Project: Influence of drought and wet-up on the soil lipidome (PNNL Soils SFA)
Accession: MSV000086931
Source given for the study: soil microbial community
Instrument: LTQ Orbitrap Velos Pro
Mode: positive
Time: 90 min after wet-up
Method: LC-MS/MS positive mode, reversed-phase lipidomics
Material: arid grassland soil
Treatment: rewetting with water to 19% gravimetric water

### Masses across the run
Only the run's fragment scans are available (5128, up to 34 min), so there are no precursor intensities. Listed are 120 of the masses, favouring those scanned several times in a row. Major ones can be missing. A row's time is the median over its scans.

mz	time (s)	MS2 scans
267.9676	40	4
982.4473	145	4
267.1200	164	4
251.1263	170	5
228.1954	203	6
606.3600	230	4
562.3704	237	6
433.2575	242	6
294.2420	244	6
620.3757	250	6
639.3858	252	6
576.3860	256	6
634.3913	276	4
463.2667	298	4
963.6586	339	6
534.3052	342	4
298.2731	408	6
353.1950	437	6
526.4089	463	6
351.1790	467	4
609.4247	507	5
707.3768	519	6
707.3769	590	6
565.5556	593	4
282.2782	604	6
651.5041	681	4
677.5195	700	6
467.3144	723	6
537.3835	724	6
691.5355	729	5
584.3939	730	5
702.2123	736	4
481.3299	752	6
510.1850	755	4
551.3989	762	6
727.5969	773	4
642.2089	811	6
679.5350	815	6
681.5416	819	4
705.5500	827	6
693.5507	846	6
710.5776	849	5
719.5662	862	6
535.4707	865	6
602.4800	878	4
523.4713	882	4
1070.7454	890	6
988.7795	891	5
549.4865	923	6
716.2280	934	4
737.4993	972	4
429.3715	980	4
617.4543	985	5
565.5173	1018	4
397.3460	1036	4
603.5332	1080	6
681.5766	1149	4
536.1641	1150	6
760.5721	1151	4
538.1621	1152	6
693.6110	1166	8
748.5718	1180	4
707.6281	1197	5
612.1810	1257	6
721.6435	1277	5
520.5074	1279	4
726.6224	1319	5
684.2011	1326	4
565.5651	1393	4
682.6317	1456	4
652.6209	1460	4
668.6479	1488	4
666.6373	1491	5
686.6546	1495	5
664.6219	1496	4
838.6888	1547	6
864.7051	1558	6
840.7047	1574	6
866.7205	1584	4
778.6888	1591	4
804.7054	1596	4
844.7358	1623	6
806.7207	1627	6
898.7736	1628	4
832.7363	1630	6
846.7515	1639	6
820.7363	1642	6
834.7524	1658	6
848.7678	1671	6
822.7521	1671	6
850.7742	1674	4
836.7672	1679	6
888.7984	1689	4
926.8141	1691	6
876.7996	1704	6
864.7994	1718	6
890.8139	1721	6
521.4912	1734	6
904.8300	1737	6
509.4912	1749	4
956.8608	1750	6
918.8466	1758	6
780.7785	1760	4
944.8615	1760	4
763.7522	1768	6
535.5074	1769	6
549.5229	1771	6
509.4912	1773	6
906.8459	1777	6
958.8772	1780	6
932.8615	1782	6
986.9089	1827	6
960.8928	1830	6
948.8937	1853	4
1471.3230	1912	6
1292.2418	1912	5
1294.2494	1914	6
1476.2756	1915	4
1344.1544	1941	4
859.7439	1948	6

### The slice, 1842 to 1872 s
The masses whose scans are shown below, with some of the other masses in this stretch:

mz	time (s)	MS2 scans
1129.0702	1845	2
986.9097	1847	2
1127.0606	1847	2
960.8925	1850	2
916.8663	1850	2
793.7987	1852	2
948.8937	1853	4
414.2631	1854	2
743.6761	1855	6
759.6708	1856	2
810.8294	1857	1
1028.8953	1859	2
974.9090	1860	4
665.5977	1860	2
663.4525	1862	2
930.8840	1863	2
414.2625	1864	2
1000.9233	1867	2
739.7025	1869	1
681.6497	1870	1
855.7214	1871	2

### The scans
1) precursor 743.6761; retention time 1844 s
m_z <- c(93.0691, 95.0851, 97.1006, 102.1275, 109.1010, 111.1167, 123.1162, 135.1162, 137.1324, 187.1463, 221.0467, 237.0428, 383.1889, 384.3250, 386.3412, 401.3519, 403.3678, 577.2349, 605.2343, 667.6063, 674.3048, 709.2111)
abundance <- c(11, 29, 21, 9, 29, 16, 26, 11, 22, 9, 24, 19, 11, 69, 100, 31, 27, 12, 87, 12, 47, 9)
Fragments with one fitting formula: 137.1324 C10H17+, 135.1162 C10H15+, 123.1162 C9H15+, 111.1167 C8H15+, 109.1010 C8H13+, 102.1275 C6H16N+, 97.1006 C7H13+, 95.0851 C7H11+, 93.0691 C7H9+.

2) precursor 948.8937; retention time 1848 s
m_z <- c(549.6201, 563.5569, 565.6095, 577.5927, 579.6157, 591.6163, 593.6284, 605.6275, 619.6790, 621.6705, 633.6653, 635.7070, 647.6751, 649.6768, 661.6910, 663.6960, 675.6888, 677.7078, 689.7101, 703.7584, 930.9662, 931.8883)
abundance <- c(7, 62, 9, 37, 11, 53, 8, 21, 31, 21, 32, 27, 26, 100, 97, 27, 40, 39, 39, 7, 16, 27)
Best ion formula, uncertain: C60H118NO6+.

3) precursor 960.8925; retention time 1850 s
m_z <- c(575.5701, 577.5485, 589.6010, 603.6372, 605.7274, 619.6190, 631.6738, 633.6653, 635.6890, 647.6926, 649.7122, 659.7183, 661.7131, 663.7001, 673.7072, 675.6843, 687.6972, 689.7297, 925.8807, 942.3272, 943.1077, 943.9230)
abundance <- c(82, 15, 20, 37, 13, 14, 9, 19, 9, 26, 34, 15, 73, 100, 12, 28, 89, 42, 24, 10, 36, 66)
Best ion formula, uncertain: C61H118NO6+.

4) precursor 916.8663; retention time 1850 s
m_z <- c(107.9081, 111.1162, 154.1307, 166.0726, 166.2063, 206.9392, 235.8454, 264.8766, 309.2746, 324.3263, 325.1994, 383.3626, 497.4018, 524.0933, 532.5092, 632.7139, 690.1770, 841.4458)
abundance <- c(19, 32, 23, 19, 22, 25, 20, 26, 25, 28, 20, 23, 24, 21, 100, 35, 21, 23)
Ion formula C59H114NO5+; adduct and structure open. This scan alone may not settle the call.

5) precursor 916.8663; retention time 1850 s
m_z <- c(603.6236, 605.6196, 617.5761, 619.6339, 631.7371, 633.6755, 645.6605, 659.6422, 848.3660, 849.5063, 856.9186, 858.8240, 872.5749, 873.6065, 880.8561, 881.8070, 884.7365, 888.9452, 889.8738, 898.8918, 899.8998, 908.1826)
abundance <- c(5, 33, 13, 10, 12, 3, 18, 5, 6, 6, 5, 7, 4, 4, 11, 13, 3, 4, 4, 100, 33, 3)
Best ion formula, uncertain: C59H114NO5+. This scan alone may not settle the call.

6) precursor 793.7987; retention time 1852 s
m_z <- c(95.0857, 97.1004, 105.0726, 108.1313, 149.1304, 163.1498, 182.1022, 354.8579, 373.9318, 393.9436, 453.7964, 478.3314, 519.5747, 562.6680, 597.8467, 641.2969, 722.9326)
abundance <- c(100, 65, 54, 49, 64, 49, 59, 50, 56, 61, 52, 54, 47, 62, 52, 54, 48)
Best ion formula, uncertain: C52H105O4+. This scan alone may not settle the call.

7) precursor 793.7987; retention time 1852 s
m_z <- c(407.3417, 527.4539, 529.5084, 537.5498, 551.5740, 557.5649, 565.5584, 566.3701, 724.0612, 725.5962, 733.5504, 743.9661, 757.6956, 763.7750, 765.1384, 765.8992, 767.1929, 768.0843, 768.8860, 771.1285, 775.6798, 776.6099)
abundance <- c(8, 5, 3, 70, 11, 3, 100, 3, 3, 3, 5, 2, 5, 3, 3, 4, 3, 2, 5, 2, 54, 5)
Best ion formula, uncertain: C52H105O4+. This scan alone may not settle the call.

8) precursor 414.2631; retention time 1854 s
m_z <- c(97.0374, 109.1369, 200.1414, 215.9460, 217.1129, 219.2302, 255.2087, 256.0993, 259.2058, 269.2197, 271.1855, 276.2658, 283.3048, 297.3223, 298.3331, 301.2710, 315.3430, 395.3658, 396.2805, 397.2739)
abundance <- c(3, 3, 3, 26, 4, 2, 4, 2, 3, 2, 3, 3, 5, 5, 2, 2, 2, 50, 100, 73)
Ion formula C25H36NO4+; adduct and structure open. This scan alone may not settle the call. Much of the strong signal is not assigned to this ion.

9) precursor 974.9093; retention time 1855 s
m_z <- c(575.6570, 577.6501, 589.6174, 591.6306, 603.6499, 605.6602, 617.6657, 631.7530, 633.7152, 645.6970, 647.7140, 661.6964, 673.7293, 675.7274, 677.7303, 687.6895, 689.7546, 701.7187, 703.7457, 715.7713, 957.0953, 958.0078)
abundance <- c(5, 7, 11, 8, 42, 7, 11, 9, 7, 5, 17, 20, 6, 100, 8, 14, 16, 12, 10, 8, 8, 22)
Best ion formula, uncertain: C62H120NO6+.

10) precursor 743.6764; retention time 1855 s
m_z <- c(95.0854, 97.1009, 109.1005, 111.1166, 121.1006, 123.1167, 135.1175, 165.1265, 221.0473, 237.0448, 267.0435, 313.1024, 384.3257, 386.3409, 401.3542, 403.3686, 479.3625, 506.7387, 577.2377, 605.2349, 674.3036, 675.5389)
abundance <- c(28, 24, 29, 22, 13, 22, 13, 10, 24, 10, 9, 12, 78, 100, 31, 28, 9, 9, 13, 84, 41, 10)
Best ion formula, uncertain: C49H88N2NaO+. This scan alone may not settle the call. (p = 0.86).
Peak formulas, by exact mass: m/z 95.0854 C7H11+ | m/z 97.1009 C7H13+ | m/z 109.1005 C8H13+ | m/z 111.1166 C8H15+ | m/z 121.1006 C9H13+ | m/z 123.1167 C9H15+ | m/z 165.1265 C11H17O+ | m/z 384.3257 C26H42NO+ | m/z 386.3409 C26H44NO+ | m/z 403.3686 C26H47N2O+

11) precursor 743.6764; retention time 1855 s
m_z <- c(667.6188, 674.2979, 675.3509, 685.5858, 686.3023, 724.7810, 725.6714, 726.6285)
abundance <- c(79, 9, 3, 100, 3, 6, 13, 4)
Best ion formula, uncertain: C49H88N2NaO+. This scan alone may not settle the call.

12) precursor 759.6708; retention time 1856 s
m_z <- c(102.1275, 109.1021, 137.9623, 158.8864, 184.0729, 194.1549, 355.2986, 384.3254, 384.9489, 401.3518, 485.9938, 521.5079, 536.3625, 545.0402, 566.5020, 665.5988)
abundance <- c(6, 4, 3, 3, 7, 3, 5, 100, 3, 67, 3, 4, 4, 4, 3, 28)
Fragments with one fitting formula: 102.1275 C6H16N+. Ranked ion formulas (unconfirmed): C44H92N2O5P+ 0.14.

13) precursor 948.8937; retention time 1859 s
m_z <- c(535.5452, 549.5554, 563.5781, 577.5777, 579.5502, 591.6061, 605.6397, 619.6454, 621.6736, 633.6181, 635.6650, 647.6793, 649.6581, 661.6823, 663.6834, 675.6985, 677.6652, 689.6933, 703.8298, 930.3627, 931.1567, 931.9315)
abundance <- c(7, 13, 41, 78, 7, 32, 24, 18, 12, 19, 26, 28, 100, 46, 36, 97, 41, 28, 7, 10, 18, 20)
Best ion formula, uncertain: C60H118NO6+. (p = 0.89).
Peak formulas, by exact mass: m/z 535.5452 C36H71O2+ | m/z 591.6061 C40H79O2+ | m/z 633.6181 C42H81O3+ | m/z 635.6650 C43H87O2+ | m/z 661.6823 C45H89O2+ | m/z 675.6985 C46H91O2+

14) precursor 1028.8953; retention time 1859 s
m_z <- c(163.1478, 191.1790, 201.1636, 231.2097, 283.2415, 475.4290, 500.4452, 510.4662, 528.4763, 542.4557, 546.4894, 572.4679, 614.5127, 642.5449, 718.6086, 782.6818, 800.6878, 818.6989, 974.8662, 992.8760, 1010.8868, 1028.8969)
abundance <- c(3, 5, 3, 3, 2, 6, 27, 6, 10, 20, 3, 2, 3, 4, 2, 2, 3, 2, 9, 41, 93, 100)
Precursor loses H2O to 1010.8868, 2 H2O to 992.8760.

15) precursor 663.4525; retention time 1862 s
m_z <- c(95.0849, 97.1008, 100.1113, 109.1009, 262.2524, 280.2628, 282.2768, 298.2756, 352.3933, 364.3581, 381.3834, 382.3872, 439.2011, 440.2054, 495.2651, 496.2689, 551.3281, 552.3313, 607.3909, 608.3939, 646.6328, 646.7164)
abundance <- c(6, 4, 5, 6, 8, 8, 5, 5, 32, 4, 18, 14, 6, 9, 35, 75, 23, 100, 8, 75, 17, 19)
Ion formula C42H64O4P+; adduct and structure open.

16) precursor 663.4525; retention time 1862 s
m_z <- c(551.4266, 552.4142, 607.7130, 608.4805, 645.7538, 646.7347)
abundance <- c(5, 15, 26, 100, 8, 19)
Ion formula C42H64O4P+; adduct and structure open. This scan alone may not settle the call.

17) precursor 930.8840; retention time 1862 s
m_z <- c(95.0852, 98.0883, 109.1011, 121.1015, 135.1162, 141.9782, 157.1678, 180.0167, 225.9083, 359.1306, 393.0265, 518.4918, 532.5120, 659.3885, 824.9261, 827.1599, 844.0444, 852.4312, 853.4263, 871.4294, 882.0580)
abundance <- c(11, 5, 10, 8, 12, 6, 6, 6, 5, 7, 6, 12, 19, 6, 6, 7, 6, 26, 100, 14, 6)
Best ion formula, uncertain: C60H116NO5+. This scan alone may not settle the call.

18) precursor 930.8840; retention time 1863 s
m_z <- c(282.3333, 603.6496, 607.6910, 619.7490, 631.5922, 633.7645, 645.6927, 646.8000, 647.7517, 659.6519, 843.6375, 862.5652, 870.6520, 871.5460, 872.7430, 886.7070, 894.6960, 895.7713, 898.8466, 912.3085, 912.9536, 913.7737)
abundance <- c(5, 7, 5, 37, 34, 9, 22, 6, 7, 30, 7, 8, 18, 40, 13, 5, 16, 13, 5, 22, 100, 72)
Best ion formula, uncertain: C60H116NO5+. This scan alone may not settle the call.

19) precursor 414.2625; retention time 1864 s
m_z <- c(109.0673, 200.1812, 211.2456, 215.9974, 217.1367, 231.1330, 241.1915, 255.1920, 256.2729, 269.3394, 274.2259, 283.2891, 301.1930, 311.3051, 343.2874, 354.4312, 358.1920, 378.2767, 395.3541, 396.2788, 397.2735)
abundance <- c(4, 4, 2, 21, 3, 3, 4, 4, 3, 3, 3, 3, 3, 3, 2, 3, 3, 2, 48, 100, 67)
Ion formula C25H36NO4+; adduct and structure open. This scan alone may not settle the call. Much of the strong signal is not assigned to this ion.

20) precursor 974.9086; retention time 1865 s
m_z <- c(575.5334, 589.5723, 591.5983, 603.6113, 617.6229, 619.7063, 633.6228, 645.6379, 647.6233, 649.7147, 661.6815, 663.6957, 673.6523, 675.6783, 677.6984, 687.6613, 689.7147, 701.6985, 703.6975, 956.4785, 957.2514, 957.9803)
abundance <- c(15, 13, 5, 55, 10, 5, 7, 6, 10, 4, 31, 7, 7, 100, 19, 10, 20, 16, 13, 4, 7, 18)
Best ion formula, uncertain: C62H120NO6+.

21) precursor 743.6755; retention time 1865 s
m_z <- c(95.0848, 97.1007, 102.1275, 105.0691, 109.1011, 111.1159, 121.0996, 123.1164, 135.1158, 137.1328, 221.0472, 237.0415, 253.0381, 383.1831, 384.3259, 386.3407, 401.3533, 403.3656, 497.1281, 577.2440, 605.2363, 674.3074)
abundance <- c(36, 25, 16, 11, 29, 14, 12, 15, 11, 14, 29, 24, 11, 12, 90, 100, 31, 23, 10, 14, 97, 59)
Ion formula C49H88N2NaO+; adduct and structure open. This scan alone may not settle the call. (p = 0.90).
Peak formulas, by exact mass: m/z 95.0848 C7H11+ | m/z 97.1007 C7H13+ | m/z 102.1275 C6H16N+ | m/z 105.0691 C8H9+ | m/z 109.1011 C8H13+ | m/z 111.1159 C8H15+ | m/z 123.1164 C9H15+ | m/z 135.1158 C10H15+ | m/z 137.1328 C10H17+ | m/z 384.3259 C26H42NO+ | m/z 386.3407 C26H44NO+ | m/z 401.3533 C26H45N2O+

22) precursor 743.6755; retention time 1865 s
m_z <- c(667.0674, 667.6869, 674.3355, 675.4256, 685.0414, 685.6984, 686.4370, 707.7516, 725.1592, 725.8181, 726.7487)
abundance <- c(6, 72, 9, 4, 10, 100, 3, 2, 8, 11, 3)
Ion formula C49H88N2NaO+; adduct and structure open. This scan alone may not settle the call.

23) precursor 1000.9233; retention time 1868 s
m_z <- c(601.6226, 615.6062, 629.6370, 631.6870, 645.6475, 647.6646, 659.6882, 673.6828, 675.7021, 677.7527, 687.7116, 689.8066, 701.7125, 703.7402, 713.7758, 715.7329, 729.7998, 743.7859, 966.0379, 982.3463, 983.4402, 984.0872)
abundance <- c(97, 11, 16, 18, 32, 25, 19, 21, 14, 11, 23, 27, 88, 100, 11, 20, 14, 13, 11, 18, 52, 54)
Best ion formula, uncertain: C64H122NO6+.

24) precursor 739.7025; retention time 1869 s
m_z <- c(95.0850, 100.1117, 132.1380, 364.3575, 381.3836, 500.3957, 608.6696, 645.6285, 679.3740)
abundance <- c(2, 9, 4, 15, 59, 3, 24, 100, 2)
Fragments with one fitting formula: 100.1117 C6H14N+. Ranked ion formulas (unconfirmed): C49H91N2O2+ 0.34.

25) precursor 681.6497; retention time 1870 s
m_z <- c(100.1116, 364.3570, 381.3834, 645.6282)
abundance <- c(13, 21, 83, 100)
Tentatively CCCCCCC(O)CCCCCCCCCCC(=O)NCCCCCCNC(=O)CCCCCCCCCCC(O)CCCCCC or a related isomer (C42H84N2O4, [M+H]+). (p = 0.58). Class: Fatty Acyls.
Peak formulas, by exact mass: m/z 100.1116 C6H14N+ | m/z 364.3570 C24H46NO+ | m/z 381.3834 C24H49N2O+ | m/z 645.6282 C42H81N2O2+ (loss of 2 H2O)

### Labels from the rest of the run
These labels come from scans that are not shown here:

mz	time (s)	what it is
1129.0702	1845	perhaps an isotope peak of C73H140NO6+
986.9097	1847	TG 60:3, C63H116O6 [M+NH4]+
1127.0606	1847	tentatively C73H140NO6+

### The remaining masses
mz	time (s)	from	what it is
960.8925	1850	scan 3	tentatively C61H118NO6+
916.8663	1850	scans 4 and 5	probably C59H114NO5+
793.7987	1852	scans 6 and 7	tentatively C52H105O4+
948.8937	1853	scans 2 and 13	tentatively C60H118NO6+
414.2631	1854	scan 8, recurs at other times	probably C25H36NO4+ (the spectrum may be mixed) (perhaps background, or a peak's tail)
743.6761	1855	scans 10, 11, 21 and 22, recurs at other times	tentatively C49H88N2NaO+ (perhaps background, or a peak's tail)
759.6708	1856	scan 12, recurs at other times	unlabelled (perhaps background, or a peak's tail)
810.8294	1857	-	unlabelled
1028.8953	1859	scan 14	unlabelled
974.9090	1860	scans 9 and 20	tentatively C62H120NO6+
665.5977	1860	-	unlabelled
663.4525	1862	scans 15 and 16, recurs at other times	probably C42H64O4P+ (perhaps background, or a peak's tail)
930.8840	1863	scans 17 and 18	tentatively C60H116NO5+
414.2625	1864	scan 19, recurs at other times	probably C25H36NO4+ (the spectrum may be mixed) (perhaps background, or a peak's tail)
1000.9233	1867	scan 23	tentatively C64H122NO6+
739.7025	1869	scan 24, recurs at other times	unlabelled (perhaps background, or a peak's tail)
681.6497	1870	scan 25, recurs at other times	tentatively CCCCCCC(O)CCCCCCCCCCC(=O)NCCCCCCNC(=O)CCCCCCCCCCC(O)CCCCCC or an isomer, C42H84N2O4 [M+H]+, usually a lab contaminant (perhaps background, or a peak's tail)
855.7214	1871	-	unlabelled